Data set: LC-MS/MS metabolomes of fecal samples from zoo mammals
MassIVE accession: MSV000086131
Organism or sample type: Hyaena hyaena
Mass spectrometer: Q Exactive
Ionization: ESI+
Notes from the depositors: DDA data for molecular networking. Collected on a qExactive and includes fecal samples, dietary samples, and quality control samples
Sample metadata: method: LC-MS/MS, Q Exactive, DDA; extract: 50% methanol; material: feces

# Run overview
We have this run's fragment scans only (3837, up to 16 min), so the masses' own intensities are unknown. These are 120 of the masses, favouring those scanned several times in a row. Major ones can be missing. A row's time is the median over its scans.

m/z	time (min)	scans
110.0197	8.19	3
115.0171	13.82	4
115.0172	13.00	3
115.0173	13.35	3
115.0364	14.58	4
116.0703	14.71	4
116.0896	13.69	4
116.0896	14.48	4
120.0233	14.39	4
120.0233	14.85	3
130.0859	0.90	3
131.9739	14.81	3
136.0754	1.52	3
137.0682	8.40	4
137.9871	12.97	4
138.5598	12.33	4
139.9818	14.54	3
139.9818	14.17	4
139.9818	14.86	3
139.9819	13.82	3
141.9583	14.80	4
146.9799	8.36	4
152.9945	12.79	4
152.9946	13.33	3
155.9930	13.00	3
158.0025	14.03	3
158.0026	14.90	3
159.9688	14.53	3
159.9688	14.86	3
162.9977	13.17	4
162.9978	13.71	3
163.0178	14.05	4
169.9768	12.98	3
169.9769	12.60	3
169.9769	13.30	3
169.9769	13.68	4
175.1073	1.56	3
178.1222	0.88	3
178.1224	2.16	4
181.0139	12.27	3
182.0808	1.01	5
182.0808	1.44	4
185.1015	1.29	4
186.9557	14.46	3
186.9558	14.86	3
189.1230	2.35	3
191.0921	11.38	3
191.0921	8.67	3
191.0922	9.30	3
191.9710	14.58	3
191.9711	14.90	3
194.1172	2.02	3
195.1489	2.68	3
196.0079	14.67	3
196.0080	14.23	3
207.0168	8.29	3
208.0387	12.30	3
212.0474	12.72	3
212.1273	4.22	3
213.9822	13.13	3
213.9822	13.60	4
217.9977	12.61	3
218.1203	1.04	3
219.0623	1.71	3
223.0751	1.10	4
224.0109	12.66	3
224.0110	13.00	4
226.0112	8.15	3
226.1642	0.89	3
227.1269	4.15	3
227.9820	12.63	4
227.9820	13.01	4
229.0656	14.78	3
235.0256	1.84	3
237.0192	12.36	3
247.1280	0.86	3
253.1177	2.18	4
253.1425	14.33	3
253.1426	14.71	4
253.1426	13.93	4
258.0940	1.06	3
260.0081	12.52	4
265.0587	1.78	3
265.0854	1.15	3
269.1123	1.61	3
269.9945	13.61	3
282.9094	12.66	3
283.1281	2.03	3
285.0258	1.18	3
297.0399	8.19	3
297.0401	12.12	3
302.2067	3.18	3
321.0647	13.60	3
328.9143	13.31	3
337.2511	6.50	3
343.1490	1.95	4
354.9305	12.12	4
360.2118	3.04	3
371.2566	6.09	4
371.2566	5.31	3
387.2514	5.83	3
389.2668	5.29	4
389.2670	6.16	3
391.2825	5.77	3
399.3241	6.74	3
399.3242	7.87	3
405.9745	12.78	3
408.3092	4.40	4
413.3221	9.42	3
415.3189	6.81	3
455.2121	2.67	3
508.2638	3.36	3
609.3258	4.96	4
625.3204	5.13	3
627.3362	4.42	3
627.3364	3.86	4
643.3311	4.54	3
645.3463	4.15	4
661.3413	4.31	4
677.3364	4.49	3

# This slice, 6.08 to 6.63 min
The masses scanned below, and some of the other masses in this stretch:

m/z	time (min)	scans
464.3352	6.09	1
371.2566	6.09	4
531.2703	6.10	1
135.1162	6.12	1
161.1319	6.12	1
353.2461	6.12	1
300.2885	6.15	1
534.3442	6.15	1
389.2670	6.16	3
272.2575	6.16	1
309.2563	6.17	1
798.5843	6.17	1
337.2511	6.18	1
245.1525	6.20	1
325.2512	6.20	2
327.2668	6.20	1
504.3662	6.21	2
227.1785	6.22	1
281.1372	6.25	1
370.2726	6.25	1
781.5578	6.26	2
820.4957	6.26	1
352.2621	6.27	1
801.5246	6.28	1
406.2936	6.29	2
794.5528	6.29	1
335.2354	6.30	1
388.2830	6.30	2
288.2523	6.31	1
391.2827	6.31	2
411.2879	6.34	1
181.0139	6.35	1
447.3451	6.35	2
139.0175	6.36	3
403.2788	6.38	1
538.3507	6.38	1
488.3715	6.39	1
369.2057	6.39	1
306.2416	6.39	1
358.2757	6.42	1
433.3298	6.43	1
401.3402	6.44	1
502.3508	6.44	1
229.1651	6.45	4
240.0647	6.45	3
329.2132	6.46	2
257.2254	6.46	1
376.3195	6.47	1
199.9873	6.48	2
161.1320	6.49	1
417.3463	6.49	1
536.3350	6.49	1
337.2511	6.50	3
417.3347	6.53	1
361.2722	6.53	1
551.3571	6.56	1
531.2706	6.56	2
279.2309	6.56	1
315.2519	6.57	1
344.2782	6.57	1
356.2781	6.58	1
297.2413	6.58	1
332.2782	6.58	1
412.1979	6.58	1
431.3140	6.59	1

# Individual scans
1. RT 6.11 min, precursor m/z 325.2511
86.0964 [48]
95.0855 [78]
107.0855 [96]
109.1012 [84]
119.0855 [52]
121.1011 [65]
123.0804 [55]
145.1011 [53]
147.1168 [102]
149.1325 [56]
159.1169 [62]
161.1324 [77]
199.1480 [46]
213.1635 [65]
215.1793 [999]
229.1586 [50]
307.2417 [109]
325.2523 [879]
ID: The ion is C23H33O+. (p = 0.99)

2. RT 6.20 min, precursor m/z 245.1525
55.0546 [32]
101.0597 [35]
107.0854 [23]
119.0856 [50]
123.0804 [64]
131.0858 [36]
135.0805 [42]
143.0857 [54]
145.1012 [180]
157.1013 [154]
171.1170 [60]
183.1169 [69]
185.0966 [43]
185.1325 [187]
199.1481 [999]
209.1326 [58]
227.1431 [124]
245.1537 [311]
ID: Likely formula C16H20O2 ([M+H]+, ion C16H21O2+). (p = 0.73).
Chance of each structure for C16H20O2 [M+H]+: 0.21 Fenestrel, CCC1C(c2ccccc2)=CCC(C(=O)O)C1C; 0.79 other

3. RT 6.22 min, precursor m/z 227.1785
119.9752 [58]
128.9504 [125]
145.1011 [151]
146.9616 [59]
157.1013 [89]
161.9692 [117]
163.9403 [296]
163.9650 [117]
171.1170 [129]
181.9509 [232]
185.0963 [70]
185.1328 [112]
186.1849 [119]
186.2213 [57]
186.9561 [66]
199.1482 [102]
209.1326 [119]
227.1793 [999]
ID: Neutral losses: C2H4 to 199.1482, C3H6 to 185.1328, C4H8 to 171.1170. Best ion formula, uncertain: C17H23+. The call may need more than this one scan.

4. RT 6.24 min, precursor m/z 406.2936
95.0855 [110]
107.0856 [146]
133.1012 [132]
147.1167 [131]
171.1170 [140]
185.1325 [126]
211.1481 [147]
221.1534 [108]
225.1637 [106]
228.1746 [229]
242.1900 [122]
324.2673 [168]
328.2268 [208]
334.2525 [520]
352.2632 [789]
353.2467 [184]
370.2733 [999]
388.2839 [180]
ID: Likely formula C24H39NO4 ([M+H]+, ion C24H40NO4+). (p = 0.71). Likely class: Steroids and steroid derivatives.
Chance of each structure for C24H39NO4 [M+H]+: 0.17 CC(CCC(=O)O)C1CCC2C3C(=NO)CC4CC(O)CCC4(C)C3CCC12C; 0.07 CC(CCC(=O)O)C1CCC2C3CCC4CC(O)CCC4(C)C3CC(=O)NC12C; 0.03 CC(CCC(=O)O)C1CCC2C3CCC4CC(O)CCC4(C)C3CC(=NO)C12C (in silico); 0.73 other

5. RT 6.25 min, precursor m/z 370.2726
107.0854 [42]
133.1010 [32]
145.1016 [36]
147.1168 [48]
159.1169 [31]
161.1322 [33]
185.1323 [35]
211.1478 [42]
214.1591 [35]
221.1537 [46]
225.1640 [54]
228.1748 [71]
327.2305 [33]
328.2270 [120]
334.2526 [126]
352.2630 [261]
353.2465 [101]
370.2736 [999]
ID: Appears at about the same time as scan 4, and the two masses fit one molecule, C24H39NO4, as [M+H]+ there and [M+H-2H2O]+ here. That would make the ion C24H36NO2+.

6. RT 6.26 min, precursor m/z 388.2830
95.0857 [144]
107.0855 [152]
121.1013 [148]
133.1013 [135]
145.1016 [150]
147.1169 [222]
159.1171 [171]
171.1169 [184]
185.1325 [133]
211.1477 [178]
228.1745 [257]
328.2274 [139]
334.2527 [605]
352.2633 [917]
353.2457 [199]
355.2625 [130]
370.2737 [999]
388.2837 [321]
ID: Elutes with scan 4, and together they fit one molecule, C24H39NO4, as [M+H]+ there and [M+H-H2O]+ here. The ion is then C24H38NO3+.

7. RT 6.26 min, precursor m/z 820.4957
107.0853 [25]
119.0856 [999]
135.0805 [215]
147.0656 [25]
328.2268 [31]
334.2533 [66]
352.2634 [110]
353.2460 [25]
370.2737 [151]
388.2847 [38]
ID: Low-mass fragments fit 135.0805 C9H11O+, 119.0856 C9H11+.

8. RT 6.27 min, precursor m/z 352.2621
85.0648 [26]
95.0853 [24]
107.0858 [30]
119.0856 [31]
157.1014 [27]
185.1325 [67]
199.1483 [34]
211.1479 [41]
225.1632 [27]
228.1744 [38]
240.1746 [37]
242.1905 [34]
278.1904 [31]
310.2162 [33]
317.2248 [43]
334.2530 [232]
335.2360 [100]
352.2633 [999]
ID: The ion is C24H34NO+. Possibly formed in the source. (p = 0.91)

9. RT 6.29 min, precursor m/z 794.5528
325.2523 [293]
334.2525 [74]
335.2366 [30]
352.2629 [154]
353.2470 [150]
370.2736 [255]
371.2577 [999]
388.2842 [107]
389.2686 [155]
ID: Likely formula C24H36O4 ([2M+NH4]+, ion C48H76NO8+). Another ion of the same compound would help confirm this. (p = 0.73)

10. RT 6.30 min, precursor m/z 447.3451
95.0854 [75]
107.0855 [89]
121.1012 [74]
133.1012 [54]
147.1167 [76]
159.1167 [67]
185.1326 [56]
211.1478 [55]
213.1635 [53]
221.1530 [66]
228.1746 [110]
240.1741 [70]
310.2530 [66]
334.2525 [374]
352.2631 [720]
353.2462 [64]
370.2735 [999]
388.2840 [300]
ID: Best ion formula, uncertain: C28H47O4+. Much of the strong signal is not assigned to this ion.

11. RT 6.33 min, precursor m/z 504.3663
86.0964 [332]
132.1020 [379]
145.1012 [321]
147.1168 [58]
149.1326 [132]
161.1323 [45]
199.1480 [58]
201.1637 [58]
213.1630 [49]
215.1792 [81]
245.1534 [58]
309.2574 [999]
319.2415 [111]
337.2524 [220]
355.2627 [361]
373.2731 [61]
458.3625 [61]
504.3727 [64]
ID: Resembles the [M+H]+ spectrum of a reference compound (CC(CCC(=O)OCC(C)(C)N)C1CCC2C3CCC4CC(O)CCC4(C)C3CC(=O)C12C, m/z 462.3578); the precursor differs by +C2H2O. 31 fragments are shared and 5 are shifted. That gives C30H49NO5 ([M+H]+). The scaffold is a hypothesis.

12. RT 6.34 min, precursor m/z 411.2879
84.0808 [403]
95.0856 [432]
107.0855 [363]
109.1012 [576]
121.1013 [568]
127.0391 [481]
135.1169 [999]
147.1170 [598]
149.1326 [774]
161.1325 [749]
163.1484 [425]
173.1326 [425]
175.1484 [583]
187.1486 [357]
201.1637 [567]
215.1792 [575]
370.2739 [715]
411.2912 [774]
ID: Low-mass fragments fit 161.1325 C12H17+, 149.1326 C11H17+, 147.1170 C11H15+, 135.1169 C10H15+, 109.1012 C8H13+.

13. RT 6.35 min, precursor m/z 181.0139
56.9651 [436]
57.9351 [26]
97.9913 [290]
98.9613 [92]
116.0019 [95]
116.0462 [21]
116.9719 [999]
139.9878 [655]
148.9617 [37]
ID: Likely inorganic or metal-containing ion. (p = 0.80)

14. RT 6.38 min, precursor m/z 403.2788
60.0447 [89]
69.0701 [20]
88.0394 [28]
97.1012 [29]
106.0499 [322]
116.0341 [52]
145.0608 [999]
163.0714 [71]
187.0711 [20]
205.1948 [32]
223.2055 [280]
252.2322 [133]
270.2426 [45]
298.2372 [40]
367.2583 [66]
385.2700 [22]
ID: Likely formula C20H38N2O6 ([M+H]+, ion C20H39N2O6+). (p = 0.99). Likely class: Carboxylic acids and derivatives.
Chance of each structure for C20H38N2O6 [M+H]+: 0.12 CC(C)CCCCCCCCCC(O)CC(=O)NCC(=O)NC(CO)C(=O)O (in silico); 0.06 CCCCCCCCCCCCC(O)CC(=O)NCC(=O)NC(CO)C(=O)O (in silico); 0.82 other

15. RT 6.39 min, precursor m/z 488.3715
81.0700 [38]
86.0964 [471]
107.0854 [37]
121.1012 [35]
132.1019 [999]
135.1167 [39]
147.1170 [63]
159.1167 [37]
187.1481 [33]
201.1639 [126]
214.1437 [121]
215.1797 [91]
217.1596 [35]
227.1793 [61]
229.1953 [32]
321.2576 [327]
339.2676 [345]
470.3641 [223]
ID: [M+H-H2O]+ of C30H51NO5; a weak lead is leucinodeoxycholic acid, CC(C)CC(NC(=O)CCC(C)C1CCC2C3CCC4CC(O)CCC4(C)C3CC(O)C12C)C(=O)O or something close to it. (p = 0.51) Likely class: Steroids and steroid derivatives.

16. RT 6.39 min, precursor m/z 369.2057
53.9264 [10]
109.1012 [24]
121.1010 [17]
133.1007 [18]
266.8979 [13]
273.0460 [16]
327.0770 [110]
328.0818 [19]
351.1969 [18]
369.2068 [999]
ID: Neutral losses: H2O to 351.1969. Low-mass fragments fit 133.1007 C10H13+, 121.1010 C9H13+, 109.1012 C8H13+.

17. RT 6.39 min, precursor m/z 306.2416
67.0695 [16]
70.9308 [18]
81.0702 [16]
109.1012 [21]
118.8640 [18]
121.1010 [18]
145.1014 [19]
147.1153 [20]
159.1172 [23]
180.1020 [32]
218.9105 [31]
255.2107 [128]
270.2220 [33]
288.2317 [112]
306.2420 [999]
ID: Neutral losses: H2O to 288.2317, 2 H2O to 270.2220. The ion is C19H32NO2+. (p = 0.99) Likely class: Steroids and steroid derivatives.

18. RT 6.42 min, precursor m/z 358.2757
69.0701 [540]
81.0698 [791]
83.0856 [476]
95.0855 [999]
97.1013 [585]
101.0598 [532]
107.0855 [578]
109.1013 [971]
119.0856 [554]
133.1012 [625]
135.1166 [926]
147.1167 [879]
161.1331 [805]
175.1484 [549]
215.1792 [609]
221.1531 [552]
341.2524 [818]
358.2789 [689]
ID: Low-mass fragments fit 147.1167 C11H15+, 135.1166 C10H15+, 109.1013 C8H13+, 95.0855 C7H11+, 81.0698 C6H9+. Ranked ion formulas (unconfirmed): C20H40NO2S+, score 0.85. If right, neutral C20H39NO2S, [M+H]+.

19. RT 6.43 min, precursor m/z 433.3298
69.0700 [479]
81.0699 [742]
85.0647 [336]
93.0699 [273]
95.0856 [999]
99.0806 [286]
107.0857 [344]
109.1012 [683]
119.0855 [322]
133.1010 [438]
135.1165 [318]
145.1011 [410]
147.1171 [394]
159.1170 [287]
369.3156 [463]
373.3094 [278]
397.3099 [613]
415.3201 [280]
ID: The ion is C27H45O4+. (p = 1.00).
Chance of each structure for C27H44O4 [M+H]+: 0.27 Calcitetrol, C=C1C(=CC=C2CCCC3(C)C2CCC3C(C)CCC(O)C(C)(C)O)CC(O)CC1O; 0.05 C=C1CCC(O)CC1=CC=C1CCCC2(C)C1CCC2C(C)CCC(O)C(C)(O)CO; 0.04 1alpha,23S,25-trihydroxycholecalciferol, C=C1C(=CC=C2CCCC3(C)C2CCC3C(C)CC(O)CC(C)(C)O)CC(O)CC1O; 0.64 other

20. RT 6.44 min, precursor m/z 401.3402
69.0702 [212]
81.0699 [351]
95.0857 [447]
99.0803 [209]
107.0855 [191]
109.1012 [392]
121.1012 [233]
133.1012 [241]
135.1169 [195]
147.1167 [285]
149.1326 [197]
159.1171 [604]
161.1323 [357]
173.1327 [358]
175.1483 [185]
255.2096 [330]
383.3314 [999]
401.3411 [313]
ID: The ion is C27H45O2+. (p = 1.00) Likely class: Steroids and steroid derivatives.

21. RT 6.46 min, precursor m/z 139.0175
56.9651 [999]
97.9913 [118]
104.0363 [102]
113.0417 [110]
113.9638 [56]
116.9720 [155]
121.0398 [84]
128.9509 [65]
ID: Probably not a sample metabolite as such: calcium adduct ion, CaC4H7N2O+. (p = 0.92)

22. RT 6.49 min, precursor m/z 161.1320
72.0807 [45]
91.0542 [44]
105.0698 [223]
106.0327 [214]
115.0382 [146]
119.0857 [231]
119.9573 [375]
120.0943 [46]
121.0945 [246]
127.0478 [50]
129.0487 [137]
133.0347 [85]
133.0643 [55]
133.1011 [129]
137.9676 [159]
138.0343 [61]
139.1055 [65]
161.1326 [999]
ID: Neutral losses: C2H4 to 133.1011, C3H6 to 119.0857, C4H8 to 105.0698. The ion is C12H17+. This scan alone may not settle the call.

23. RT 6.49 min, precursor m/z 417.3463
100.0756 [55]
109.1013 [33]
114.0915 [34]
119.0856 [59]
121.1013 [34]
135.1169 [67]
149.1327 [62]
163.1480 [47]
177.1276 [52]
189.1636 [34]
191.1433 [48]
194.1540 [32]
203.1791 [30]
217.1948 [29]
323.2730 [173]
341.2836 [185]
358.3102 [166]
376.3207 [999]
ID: Best ion formula, uncertain: C26H45N2O2+. (p = 0.56)

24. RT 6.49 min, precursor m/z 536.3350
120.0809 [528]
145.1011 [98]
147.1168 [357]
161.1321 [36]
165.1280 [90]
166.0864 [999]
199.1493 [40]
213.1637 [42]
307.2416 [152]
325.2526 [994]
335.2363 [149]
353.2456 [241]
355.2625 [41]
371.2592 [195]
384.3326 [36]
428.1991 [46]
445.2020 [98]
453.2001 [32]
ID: Likely formula C33H45NO5 ([M+H]+, ion C33H46NO5+). (p = 0.83) Likely class: Steroids and steroid derivatives.

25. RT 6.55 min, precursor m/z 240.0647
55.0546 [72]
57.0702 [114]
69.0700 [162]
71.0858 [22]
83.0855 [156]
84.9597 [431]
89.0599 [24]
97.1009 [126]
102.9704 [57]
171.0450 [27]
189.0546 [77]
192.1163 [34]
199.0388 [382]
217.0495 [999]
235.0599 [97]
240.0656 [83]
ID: Probably not a sample metabolite as such: calcium adduct ion, CaC8H14N3O3+. (p = 0.84)

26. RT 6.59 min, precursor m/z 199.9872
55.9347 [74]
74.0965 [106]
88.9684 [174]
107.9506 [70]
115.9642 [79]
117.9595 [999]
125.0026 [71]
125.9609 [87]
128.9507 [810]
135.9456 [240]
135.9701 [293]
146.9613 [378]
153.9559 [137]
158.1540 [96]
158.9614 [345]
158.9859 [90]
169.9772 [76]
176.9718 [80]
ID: Likely inorganic or metal-containing ion. (p = 0.80)

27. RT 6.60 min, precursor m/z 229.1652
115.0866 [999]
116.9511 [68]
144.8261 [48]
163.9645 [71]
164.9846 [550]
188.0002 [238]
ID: The ion is C10H21N4O2+. (p = 0.99)

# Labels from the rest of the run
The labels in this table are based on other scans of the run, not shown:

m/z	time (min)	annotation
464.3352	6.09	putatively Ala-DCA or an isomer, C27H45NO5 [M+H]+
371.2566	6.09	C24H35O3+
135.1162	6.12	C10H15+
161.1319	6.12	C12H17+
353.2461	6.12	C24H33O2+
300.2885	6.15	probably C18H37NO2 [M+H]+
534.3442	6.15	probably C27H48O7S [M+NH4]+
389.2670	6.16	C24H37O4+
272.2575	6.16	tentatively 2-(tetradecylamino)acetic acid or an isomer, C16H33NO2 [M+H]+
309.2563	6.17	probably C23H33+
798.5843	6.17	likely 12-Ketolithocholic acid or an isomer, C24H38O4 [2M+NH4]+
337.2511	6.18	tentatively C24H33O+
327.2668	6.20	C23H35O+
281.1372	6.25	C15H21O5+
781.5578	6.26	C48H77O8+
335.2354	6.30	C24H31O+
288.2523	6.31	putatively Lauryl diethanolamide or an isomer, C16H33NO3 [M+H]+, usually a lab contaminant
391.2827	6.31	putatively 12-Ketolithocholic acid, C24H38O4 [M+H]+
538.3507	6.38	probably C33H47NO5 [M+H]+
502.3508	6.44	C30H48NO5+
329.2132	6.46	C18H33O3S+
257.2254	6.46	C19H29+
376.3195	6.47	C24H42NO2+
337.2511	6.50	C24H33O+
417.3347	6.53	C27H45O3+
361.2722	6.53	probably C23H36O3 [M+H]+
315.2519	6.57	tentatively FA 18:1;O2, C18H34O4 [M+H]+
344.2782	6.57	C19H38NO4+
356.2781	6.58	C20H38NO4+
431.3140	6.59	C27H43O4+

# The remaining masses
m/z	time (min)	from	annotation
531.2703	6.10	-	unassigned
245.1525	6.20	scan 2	probably C16H20O2 [M+H]+
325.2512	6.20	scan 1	C23H33O+
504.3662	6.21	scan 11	probably C30H49NO5 [M+H]+
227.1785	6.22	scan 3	tentatively C17H23+
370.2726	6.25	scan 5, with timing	probably [M+H-2H2O]+ of the molecule that gives 406.2936 (C24H39NO4)
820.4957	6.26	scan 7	unassigned
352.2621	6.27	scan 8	C24H34NO+
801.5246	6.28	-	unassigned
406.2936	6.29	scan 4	probably C24H39NO4 [M+H]+
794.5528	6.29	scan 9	probably C24H36O4 [2M+NH4]+
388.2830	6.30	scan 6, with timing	probably [M+H-H2O]+ of the molecule that gives 406.2936 (C24H39NO4)
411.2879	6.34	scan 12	unassigned
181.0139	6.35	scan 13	probably an inorganic or metal-containing ion
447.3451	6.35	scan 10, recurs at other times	tentatively C28H47O4+ (the spectrum may be mixed) (perhaps background, or a peak's tail)
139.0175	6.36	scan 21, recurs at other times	probably a calcium adduct ion (perhaps background, or a peak's tail)
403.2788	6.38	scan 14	probably C20H38N2O6 [M+H]+
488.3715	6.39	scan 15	tentatively leucinodeoxycholic acid or an isomer, C30H51NO5 [M+H-H2O]+
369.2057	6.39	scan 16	unassigned
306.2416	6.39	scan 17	C19H32NO2+
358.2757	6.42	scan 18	unassigned
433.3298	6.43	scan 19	C27H45O4+
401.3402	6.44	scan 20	C27H45O2+
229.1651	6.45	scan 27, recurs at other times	C10H21N4O2+ (perhaps background, or a peak's tail)
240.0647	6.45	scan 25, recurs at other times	probably a calcium adduct ion (perhaps background, or a peak's tail)
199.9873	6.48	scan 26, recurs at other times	probably an inorganic or metal-containing ion (perhaps background, or a peak's tail)
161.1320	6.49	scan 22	probably C12H17+
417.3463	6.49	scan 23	tentatively C26H45N2O2+
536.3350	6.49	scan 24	probably C33H45NO5 [M+H]+
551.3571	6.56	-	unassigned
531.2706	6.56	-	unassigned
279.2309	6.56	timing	probably [M+H-2H2O]+ of the molecule that gives 315.2519 (tentatively FA 18:1;O2)
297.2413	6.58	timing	probably [M+H-H2O]+ of the molecule that gives 315.2519 (tentatively FA 18:1;O2)
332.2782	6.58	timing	probably [M+NH4]+ of the molecule that gives 315.2519 (tentatively FA 18:1;O2)
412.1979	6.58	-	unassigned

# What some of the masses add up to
- At 6.29 min, 3 masses probably come from one molecule, C24H39NO4: 406.2936 [M+H]+, 388.2830 [M+H-H2O]+ and 370.2726 [M+H-2H2O]+.
- At 6.57 min, 4 masses probably come from one molecule, tentatively FA 18:1;O2 (C18H34O4): 315.2519 [M+H]+, 332.2782 [M+NH4]+, 297.2413 [M+H-H2O]+ and 279.2309 [M+H-2H2O]+.